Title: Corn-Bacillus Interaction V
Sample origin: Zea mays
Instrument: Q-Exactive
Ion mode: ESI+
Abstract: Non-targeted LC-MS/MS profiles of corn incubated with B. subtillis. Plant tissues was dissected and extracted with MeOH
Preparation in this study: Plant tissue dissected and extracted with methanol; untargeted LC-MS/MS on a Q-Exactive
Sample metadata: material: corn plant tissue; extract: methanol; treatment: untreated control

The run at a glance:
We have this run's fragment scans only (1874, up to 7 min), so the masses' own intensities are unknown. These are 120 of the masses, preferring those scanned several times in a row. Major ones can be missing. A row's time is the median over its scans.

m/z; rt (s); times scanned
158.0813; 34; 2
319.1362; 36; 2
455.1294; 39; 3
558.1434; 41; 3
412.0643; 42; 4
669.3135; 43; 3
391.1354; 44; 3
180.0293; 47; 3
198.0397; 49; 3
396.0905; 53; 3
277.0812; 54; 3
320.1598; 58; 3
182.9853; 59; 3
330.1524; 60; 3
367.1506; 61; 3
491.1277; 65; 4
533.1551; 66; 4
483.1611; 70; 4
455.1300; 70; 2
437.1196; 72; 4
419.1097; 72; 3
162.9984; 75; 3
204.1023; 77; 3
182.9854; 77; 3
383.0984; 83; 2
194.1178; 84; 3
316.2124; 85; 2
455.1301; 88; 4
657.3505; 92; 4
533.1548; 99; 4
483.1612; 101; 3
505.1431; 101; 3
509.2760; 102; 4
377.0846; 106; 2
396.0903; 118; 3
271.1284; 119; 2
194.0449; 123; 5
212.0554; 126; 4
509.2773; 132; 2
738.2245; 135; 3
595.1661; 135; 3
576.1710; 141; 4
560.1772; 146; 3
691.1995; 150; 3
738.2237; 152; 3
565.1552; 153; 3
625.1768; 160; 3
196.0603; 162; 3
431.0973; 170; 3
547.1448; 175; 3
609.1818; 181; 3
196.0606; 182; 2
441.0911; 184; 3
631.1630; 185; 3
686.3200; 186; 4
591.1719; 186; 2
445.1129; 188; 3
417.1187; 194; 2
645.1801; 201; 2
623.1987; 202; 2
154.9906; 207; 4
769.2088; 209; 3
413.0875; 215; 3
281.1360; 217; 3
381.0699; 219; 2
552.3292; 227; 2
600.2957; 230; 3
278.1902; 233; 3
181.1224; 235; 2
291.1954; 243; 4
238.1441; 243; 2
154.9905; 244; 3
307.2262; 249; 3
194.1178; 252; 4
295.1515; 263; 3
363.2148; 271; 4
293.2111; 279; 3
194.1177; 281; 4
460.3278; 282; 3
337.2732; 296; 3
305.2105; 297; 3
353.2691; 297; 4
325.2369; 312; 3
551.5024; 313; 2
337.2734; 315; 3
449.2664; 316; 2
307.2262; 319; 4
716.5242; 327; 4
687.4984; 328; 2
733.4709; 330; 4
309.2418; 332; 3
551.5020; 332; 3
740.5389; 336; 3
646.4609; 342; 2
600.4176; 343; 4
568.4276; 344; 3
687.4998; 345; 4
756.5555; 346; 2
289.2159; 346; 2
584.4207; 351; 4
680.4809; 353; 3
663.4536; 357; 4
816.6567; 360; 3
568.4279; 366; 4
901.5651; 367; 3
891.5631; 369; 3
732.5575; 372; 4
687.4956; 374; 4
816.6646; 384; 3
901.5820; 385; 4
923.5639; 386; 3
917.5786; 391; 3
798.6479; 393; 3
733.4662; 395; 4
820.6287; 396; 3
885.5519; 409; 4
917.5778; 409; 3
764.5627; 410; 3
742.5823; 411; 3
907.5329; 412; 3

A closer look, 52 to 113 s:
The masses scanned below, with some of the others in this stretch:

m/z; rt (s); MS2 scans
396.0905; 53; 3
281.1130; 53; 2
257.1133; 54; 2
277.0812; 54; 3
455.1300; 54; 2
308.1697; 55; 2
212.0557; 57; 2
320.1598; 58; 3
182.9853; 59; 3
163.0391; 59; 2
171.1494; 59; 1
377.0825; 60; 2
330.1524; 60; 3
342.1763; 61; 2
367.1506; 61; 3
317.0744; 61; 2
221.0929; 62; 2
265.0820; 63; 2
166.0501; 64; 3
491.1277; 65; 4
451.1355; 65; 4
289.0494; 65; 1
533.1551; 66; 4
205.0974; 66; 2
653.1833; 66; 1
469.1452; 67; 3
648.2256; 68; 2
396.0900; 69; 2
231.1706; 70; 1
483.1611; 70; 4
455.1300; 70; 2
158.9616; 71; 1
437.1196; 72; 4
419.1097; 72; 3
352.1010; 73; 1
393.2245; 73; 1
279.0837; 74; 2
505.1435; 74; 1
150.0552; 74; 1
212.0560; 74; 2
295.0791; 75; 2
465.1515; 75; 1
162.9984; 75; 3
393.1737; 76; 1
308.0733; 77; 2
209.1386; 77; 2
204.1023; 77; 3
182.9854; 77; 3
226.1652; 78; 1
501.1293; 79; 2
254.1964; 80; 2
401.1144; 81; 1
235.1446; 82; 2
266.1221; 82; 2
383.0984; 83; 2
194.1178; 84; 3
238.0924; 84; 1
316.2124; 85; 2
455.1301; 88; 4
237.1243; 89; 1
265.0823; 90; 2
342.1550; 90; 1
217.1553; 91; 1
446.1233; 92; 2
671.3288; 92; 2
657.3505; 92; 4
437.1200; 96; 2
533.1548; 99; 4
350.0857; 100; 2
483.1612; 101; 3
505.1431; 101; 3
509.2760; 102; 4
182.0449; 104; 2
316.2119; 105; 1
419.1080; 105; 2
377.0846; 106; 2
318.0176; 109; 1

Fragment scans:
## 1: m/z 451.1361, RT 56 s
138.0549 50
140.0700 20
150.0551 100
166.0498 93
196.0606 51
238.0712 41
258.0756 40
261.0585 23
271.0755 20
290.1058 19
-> No confident formula. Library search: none.

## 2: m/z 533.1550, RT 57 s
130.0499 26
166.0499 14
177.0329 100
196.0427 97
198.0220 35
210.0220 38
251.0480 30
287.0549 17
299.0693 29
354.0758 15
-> Ion C20H29N4O11S+, likely [M+H]+ of C20H28N4O11S; structure open. Estimated probability 0.81. Class: Carboxylic acids and derivatives.
Peak formulas, by exact mass:
- 130.0499 = C5H8NO3+
- 166.0499 = C8H8NO3+
- 196.0427 = C9H10NO2S+
- 198.0220 = C8H8NO3S+
- 210.0220 = C9H8NO3S+
- 299.0693 = C12H15N2O5S+

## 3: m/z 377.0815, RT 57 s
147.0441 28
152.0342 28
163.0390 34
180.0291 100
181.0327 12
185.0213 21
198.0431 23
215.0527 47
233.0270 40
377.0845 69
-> Ion formula probably C16H18NaO9+. Estimated probability 0.83.
Peak formulas, by exact mass:
- 147.0441 = C9H7O2+
- 163.0390 = C9H7O3+
- 185.0213 = C9H6NaO3+
- 215.0527 = C7H12NaO6+
- 233.0270 = C6H10NaO8+
- 377.0845 = precursor

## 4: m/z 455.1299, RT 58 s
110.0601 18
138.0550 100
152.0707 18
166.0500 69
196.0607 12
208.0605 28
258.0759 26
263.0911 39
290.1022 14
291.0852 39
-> Candidate ion formulas, none certain: C19H23N2O11+ 0.25. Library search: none.

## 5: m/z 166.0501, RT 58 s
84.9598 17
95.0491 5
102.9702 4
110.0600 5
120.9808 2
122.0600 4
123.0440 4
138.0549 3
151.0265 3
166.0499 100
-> Composition C8H8NO3+; not identified further. Possibly formed in the source. Estimated probability 0.95.
Peak formulas, by exact mass:
- 95.0491 = C6H7O+ (loss of C2HNO2)
- 110.0600 = C6H8NO+ (loss of C2O2)
- 122.0600 = C7H8NO+ (loss of CO2)
- 123.0440 = C7H7O2+ (loss of HNCO)
- 138.0549 = C7H8NO2+ (loss of CO)
- 151.0265 = C7H5NO3+•
- 166.0499 = precursor

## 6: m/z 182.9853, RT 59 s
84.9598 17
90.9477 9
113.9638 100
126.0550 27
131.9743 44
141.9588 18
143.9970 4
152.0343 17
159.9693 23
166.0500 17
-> Reads as inorganic or metal-containing ion. Estimated probability 0.80.

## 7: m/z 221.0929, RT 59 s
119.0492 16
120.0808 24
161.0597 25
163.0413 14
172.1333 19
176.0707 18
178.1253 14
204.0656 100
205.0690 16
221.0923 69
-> Ion formula probably C11H13N2O3+. Estimated probability 0.78.
Chance of each structure for C11H12N2O3 [M+H]+:
- 0.22 5-hydroxy-l-tryptophan, NC(Cc1c[nH]c2ccc(O)cc12)C(=O)O
- 0.78 something else
Peak formulas, by exact mass:
- 119.0492 = C8H7O+
- 120.0808 = C8H10N+
- 161.0597 = C10H9O2+ (loss of CH4N2O)
- 176.0707 = C10H10NO2+ (loss of CH3NO)
- 204.0656 = C11H10NO3+ (loss of NH3)
- 221.0923 = precursor

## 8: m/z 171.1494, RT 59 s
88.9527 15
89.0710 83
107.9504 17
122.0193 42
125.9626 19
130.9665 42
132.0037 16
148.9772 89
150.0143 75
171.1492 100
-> Ion formula probably C9H19N2O+. A better scan would help confirm this. Much of the strong signal is not assigned to this ion.

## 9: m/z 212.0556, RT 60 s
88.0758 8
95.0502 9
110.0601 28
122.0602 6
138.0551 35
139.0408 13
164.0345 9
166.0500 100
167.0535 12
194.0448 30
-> [M+H]+ of C9H9NO5, probably DIMBOA, COc1ccc2c(c1)OC(O)C(=O)N2O. Estimated probability 0.76.
Chance of each structure for C9H9NO5 [M+H]+:
- 0.76 DIMBOA, COc1ccc2c(c1)OC(O)C(=O)N2O
- 0.24 something else
Peak formulas, by exact mass:
- 95.0502 = C6H7O+
- 110.0601 = C6H8NO+
- 122.0602 = C7H8NO+ (loss of C2H2O4)
- 138.0551 = C7H8NO2+ (loss of C2H2O3)
- 164.0345 = C8H6NO3+ (loss of CH4O2)
- 166.0500 = C8H8NO3+ (loss of CH2O2)
- 194.0448 = C9H8NO4+ (loss of H2O)

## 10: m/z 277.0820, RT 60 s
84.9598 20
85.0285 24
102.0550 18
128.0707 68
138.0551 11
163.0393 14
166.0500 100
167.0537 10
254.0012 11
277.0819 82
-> Candidate ion formulas, none certain: C13H13N2O5+ 0.62. Top candidate: [M+H]+ of C13H12N2O5. Under C13H13N2O5+: assigned ions: 166.0500 C8H8NO3+, 163.0393 C9H7O3+, 138.0551 C7H8NO2+, 102.0550 C4H8NO2+, 85.0285 C4H5O2+. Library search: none.

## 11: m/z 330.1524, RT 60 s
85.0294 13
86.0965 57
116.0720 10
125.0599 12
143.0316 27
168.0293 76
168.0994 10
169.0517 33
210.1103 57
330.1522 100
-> Ion formula probably C13H25NNaO7+. A better scan would help confirm this. Estimated probability 0.85.
Peak formulas, by exact mass:
- 85.0294 = C4H5O2+
- 86.0965 = C5H12N+
- 125.0599 = C7H9O2+
- 143.0316 = C4H8NaO4+
- 168.0293 = C7H6NO4+
- 168.0994 = C7H15NNaO2+
- 210.1103 = C9H17NNaO3+
- 330.1522 = precursor

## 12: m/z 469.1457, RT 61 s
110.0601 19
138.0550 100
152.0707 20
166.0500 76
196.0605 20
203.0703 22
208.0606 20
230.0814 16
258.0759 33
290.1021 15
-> Candidate ion formulas, none certain: C20H25N2O11+ 0.17. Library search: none.

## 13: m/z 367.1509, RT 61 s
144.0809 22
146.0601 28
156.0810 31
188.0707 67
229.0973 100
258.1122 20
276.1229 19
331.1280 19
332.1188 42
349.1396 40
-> Likely 1-beta-D-Glucopyranosyl-L-tryptophan, NC(Cc1cn(C2OC(CO)C(O)C(O)C2O)c2ccccc12)C(=O)O or a close isomer (C17H22N2O7, [M+H]+). Estimated probability 0.85.
Peak formulas, by exact mass:
- 144.0809 = C10H10N+
- 146.0601 = C9H8NO+
- 156.0810 = C11H10N+
- 188.0707 = C11H10NO2+
- 229.0973 = C13H13N2O2+
- 258.1122 = C15H16NO3+
- 276.1229 = C15H18NO4+ (loss of C2H5NO3)
- 331.1280 = C17H19N2O5+ (loss of 2 H2O)
- 349.1396 = C17H21N2O6+ (loss of H2O)

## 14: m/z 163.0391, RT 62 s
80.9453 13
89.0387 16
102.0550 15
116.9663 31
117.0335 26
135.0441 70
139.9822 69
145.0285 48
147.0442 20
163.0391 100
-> Ion formula probably C9H7O3+. Estimated probability 0.81.
Peak formulas, by exact mass:
- 89.0387 = C7H5+ (loss of C2H2O3)
- 117.0335 = C8H5O+ (loss of CH2O2)
- 135.0441 = C8H7O2+ (loss of CO)
- 145.0285 = C9H5O2+ (loss of H2O)
- 163.0391 = precursor

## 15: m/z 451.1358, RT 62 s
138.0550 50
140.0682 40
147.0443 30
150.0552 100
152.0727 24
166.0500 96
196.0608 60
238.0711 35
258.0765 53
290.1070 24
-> No confident formula. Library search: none.

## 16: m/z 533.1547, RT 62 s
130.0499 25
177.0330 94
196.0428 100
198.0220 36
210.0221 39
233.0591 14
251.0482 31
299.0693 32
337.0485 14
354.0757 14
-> Ion C20H29N4O11S+, likely [M+H]+ of C20H28N4O11S; structure open. Estimated probability 0.81.
Peak formulas, by exact mass:
- 130.0499 = C5H8NO3+
- 196.0428 = C9H10NO2S+
- 198.0220 = C8H8NO3S+
- 210.0221 = C9H8NO3S+
- 299.0693 = C12H15N2O5S+
- 337.0485 = C14H13N2O6S+
- 354.0757 = C14H16N3O6S+

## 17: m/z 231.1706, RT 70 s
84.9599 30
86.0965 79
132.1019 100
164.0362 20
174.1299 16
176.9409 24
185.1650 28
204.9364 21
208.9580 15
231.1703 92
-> Ion C11H23N2O3+, likely [M+H]+ of C11H22N2O3; structure open. Estimated probability 0.84. Class: Carboxylic acids and derivatives.
Chance of each structure for C11H22N2O3 [M+H]+:
- 0.21 2-(5-aminopentanoylamino)-4-methylpentanoic acid, CC(C)CC(NC(=O)CCCCN)C(=O)O
- 0.06 Valylleucine, CC(C)CC(NC(=O)C(N)C(C)C)C(=O)O
- 0.73 something else
Peak formulas, by exact mass:
- 86.0965 = C5H12N+
- 132.1019 = C6H14NO2+ (loss of C5H9NO)
- 185.1650 = C10H21N2O+ (loss of CH2O2)
- 231.1703 = precursor

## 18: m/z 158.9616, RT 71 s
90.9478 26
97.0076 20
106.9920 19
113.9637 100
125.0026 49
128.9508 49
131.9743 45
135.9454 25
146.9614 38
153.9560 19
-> Reads as salt cluster ion. Estimated probability 0.80.

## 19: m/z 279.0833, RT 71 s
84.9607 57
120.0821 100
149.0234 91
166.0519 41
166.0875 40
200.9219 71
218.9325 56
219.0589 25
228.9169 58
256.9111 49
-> No confident formula. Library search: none.

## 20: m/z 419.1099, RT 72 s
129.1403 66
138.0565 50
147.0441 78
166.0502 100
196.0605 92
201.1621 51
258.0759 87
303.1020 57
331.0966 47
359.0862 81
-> Reads as calcium adduct ion (CaC16H24N2O7Na+). Estimated probability 0.59.

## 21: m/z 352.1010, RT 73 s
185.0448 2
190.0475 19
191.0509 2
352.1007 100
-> Ion C14H19NNaO8+, likely [M+Na]+ of C14H19NO8; structure open. Estimated probability 0.71.
Chance of each structure for C14H19NO8 [M+Na]+:
- 0.10 Lithospermoside, N#CC=C1C=CC(O)C(O)C1OC1OC(CO)C(O)C(O)C1O
- 0.90 something else
Peak formulas, by exact mass:
- 185.0448 = C8H9O5+
- 190.0475 = C8H9NNaO3+
- 352.1007 = precursor

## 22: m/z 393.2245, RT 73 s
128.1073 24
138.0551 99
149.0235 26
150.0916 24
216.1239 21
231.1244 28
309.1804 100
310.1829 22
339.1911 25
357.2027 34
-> Precursor loses 2 H2O to 357.2027. No confident formula. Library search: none.

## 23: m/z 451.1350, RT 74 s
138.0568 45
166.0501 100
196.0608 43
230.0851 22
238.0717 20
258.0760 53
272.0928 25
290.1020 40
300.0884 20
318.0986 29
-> Ion formula probably C20H23N2O10+. Estimated probability 0.59.
Peak formulas, by exact mass:
- 166.0501 = C8H8NO3+
- 196.0608 = C9H10NO4+
- 230.0851 = C16H10N2+•
- 238.0717 = C11H12NO5+
- 258.0760 = C14H12NO4+
- 272.0928 = C15H14NO4+
- 290.1020 = C15H16NO5+
- 300.0884 = C16H14NO5+
- 318.0986 = C16H16NO6+

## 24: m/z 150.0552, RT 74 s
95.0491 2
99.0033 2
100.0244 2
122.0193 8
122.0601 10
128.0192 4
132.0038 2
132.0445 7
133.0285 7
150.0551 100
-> Ion C8H8NO2+, likely [M+H]+ of C8H7NO2; structure open. Estimated probability 0.78.
Peak formulas, by exact mass:
- 95.0491 = C6H7O+ (loss of C2HNO)
- 122.0601 = C7H8NO+ (loss of CO)
- 132.0445 = C8H6NO+ (loss of H2O)
- 133.0285 = C8H5O2+ (loss of NH3)
- 150.0551 = precursor

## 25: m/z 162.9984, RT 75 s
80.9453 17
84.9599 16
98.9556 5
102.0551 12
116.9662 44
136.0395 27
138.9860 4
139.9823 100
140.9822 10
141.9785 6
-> Reads as inorganic or metal-containing ion. Estimated probability 0.80.

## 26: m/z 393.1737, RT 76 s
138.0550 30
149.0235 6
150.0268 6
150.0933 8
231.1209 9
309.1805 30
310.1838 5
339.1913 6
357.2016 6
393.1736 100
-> Ion formula probably C15H30NaO10+. A better scan would help confirm this.

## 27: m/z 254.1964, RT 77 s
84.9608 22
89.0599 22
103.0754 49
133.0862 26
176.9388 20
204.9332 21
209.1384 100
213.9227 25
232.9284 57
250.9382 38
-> Ion formula probably C11H28NO5+. A better scan would help confirm this. Much of the strong signal is not assigned to this ion.

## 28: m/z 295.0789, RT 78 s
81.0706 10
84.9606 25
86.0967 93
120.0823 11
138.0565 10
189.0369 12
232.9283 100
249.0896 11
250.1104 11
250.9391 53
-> Reads as inorganic or metal-containing ion. A better scan would help confirm this. Estimated probability 0.78.

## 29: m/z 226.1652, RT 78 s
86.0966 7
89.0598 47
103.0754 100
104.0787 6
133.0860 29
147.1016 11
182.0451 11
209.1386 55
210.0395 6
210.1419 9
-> [M+NH4]+ of C9H20O5, probably COCCOCCOCCOCCO. Estimated probability 0.80.
Chance of each structure for C9H20O5 [M+NH4]+:
- 0.80 COCCOCCOCCOCCO
- 0.20 something else
Peak formulas, by exact mass:
- 89.0598 = C4H9O2+
- 103.0754 = C5H11O2+ from *CCOCCOC
- 133.0860 = C6H13O3+
- 147.1016 = C7H15O3+ from *CCOCCOCCOC
- 209.1386 = C9H21O5+ (loss of NH3)

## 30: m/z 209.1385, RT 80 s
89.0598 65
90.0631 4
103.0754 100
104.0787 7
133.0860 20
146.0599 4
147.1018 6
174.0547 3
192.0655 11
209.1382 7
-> Comes out with scan 29, and the two masses fit one molecule, C9H20O5, as [M+NH4]+ there and [M+H]+ here. Tentatively COCCOCCOCCOCCO (C9H20O5, [M+H]+). Estimated probability 0.68.
Chance of each structure for C9H20O5 [M+H]+:
- 0.68 COCCOCCOCCOCCO
- 0.32 something else
Peak formulas, by exact mass:
- 89.0598 = C4H9O2+
- 103.0754 = C5H11O2+
- 133.0860 = C6H13O3+ (loss of C3H8O2)
- 147.1018 = C7H15O3+ (loss of C2H6O2)
- 209.1382 = precursor

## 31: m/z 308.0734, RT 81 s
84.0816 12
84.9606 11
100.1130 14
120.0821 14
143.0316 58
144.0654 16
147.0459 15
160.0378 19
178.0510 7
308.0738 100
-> Low-mass fragments fit 144.0654 C6H10NO3+, 100.1130 C6H14N+, 84.0816 C5H10N+. Possible markers: 84.0816 (lysine or pipecolate immonium). No confident formula. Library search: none.

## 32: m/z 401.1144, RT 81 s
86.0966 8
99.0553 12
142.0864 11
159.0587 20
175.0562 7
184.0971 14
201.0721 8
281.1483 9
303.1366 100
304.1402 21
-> Tentatively S-acetylphosphopantotheine, CC(=O)SCCNC(=O)CCNC(=O)C(O)C(C)(C)COP(=O)(O)O (C13H25N2O8PS, [M+H]+). Estimated probability 0.68.
Chance of each structure for C13H25N2O8PS [M+H]+:
- 0.68 S-acetylphosphopantotheine, CC(=O)SCCNC(=O)CCNC(=O)C(O)C(C)(C)COP(=O)(O)O
- 0.32 something else
Peak formulas, by exact mass:
- 86.0966 = C5H12N+
- 99.0553 = C4H7N2O+
- 142.0864 = C7H12NO2+
- 159.0587 = C6H11N2OS+
- 184.0971 = C9H14NO3+
- 303.1366 = C13H23N2O4S+ (loss of H3PO4)

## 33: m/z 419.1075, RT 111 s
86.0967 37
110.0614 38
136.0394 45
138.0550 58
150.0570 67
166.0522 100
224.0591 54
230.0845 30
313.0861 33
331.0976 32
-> Reads as calcium adduct ion (CaC15H25NO10+). A better scan would help confirm this. Estimated probability 0.58.

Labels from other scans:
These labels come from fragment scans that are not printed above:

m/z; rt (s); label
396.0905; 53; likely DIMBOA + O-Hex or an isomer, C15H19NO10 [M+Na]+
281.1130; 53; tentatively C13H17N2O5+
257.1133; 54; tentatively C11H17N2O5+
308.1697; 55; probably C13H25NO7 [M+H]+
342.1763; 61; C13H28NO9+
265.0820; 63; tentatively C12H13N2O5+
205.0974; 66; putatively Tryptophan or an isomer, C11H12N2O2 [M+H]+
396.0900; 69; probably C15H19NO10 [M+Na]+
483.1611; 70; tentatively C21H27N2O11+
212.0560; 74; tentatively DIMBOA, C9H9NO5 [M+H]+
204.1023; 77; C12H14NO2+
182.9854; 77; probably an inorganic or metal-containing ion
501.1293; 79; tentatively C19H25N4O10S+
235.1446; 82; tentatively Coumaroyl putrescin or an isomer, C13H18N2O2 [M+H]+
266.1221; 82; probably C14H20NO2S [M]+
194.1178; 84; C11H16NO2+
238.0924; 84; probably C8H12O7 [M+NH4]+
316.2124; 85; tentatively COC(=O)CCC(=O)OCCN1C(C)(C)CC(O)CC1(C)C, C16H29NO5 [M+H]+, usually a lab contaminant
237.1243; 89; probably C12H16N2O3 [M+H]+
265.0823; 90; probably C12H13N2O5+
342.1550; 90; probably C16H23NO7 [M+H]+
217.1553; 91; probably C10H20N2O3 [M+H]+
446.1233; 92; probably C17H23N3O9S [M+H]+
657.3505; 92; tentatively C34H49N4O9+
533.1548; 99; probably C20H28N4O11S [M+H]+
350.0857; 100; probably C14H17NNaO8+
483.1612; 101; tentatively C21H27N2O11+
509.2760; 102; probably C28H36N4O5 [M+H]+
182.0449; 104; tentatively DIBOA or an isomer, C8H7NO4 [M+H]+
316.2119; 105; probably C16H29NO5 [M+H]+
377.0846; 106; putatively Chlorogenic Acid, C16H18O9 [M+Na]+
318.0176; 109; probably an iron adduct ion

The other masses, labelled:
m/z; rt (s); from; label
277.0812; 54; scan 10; unlabelled
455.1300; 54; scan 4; unlabelled
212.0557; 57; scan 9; likely DIMBOA, C9H9NO5 [M+H]+
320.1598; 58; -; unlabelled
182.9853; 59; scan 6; probably an inorganic or metal-containing ion
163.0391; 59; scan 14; tentatively C9H7O3+
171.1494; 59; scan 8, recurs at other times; tentatively C9H19N2O+ (the spectrum may be mixed) (perhaps background, or a peak's tail)
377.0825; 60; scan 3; tentatively C16H18NaO9+
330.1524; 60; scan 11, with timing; probably [M+Na]+ of the molecule that gives 308.1697 (C13H25NO7)
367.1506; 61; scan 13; likely 1-beta-D-Glucopyranosyl-L-tryptophan or an isomer, C17H22N2O7 [M+H]+
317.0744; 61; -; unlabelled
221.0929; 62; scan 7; tentatively C11H13N2O3+
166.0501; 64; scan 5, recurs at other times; probably C8H8NO3+ (perhaps background, or a peak's tail)
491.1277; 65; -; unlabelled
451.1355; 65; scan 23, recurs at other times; tentatively C20H23N2O10+ (perhaps background, or a peak's tail)
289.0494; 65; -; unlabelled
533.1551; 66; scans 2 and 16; probably C20H28N4O11S [M+H]+
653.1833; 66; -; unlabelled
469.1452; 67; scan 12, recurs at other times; unlabelled (perhaps background, or a peak's tail)
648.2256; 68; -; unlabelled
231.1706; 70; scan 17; probably C11H22N2O3 [M+H]+
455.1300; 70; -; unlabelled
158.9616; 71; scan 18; probably a salt cluster ion
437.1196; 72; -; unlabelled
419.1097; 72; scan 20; probably a calcium adduct ion
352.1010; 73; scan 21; probably C14H19NO8 [M+Na]+
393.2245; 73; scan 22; unlabelled
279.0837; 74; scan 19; unlabelled
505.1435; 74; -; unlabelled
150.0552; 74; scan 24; probably C8H7NO2 [M+H]+
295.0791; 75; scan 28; probably an inorganic or metal-containing ion
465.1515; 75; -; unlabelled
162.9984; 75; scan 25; probably an inorganic or metal-containing ion
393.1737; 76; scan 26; tentatively C15H30NaO10+
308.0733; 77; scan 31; unlabelled
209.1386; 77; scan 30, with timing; probably [M+H]+ of the molecule that gives 226.1652 (likely COCCOCCOCCOCCO), usually a lab contaminant
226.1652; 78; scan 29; likely COCCOCCOCCOCCO, C9H20O5 [M+NH4]+, usually a lab contaminant
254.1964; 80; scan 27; tentatively C11H28NO5+ (the spectrum may be mixed)
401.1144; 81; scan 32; tentatively S-acetylphosphopantotheine, C13H25N2O8PS [M+H]+
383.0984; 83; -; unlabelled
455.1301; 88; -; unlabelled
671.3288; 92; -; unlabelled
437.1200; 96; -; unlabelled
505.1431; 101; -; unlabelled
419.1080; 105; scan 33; probably a calcium adduct ion

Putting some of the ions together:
- At 55 s, 2 masses probably come from one molecule, C13H25NO7: 308.1697 [M+H]+ and 330.1524 [M+Na]+.
- At 78 s, 2 masses probably come from one molecule, likely COCCOCCOCCOCCO (C9H20O5), usually a lab contaminant: 226.1652 [M+NH4]+ and 209.1386 [M+H]+.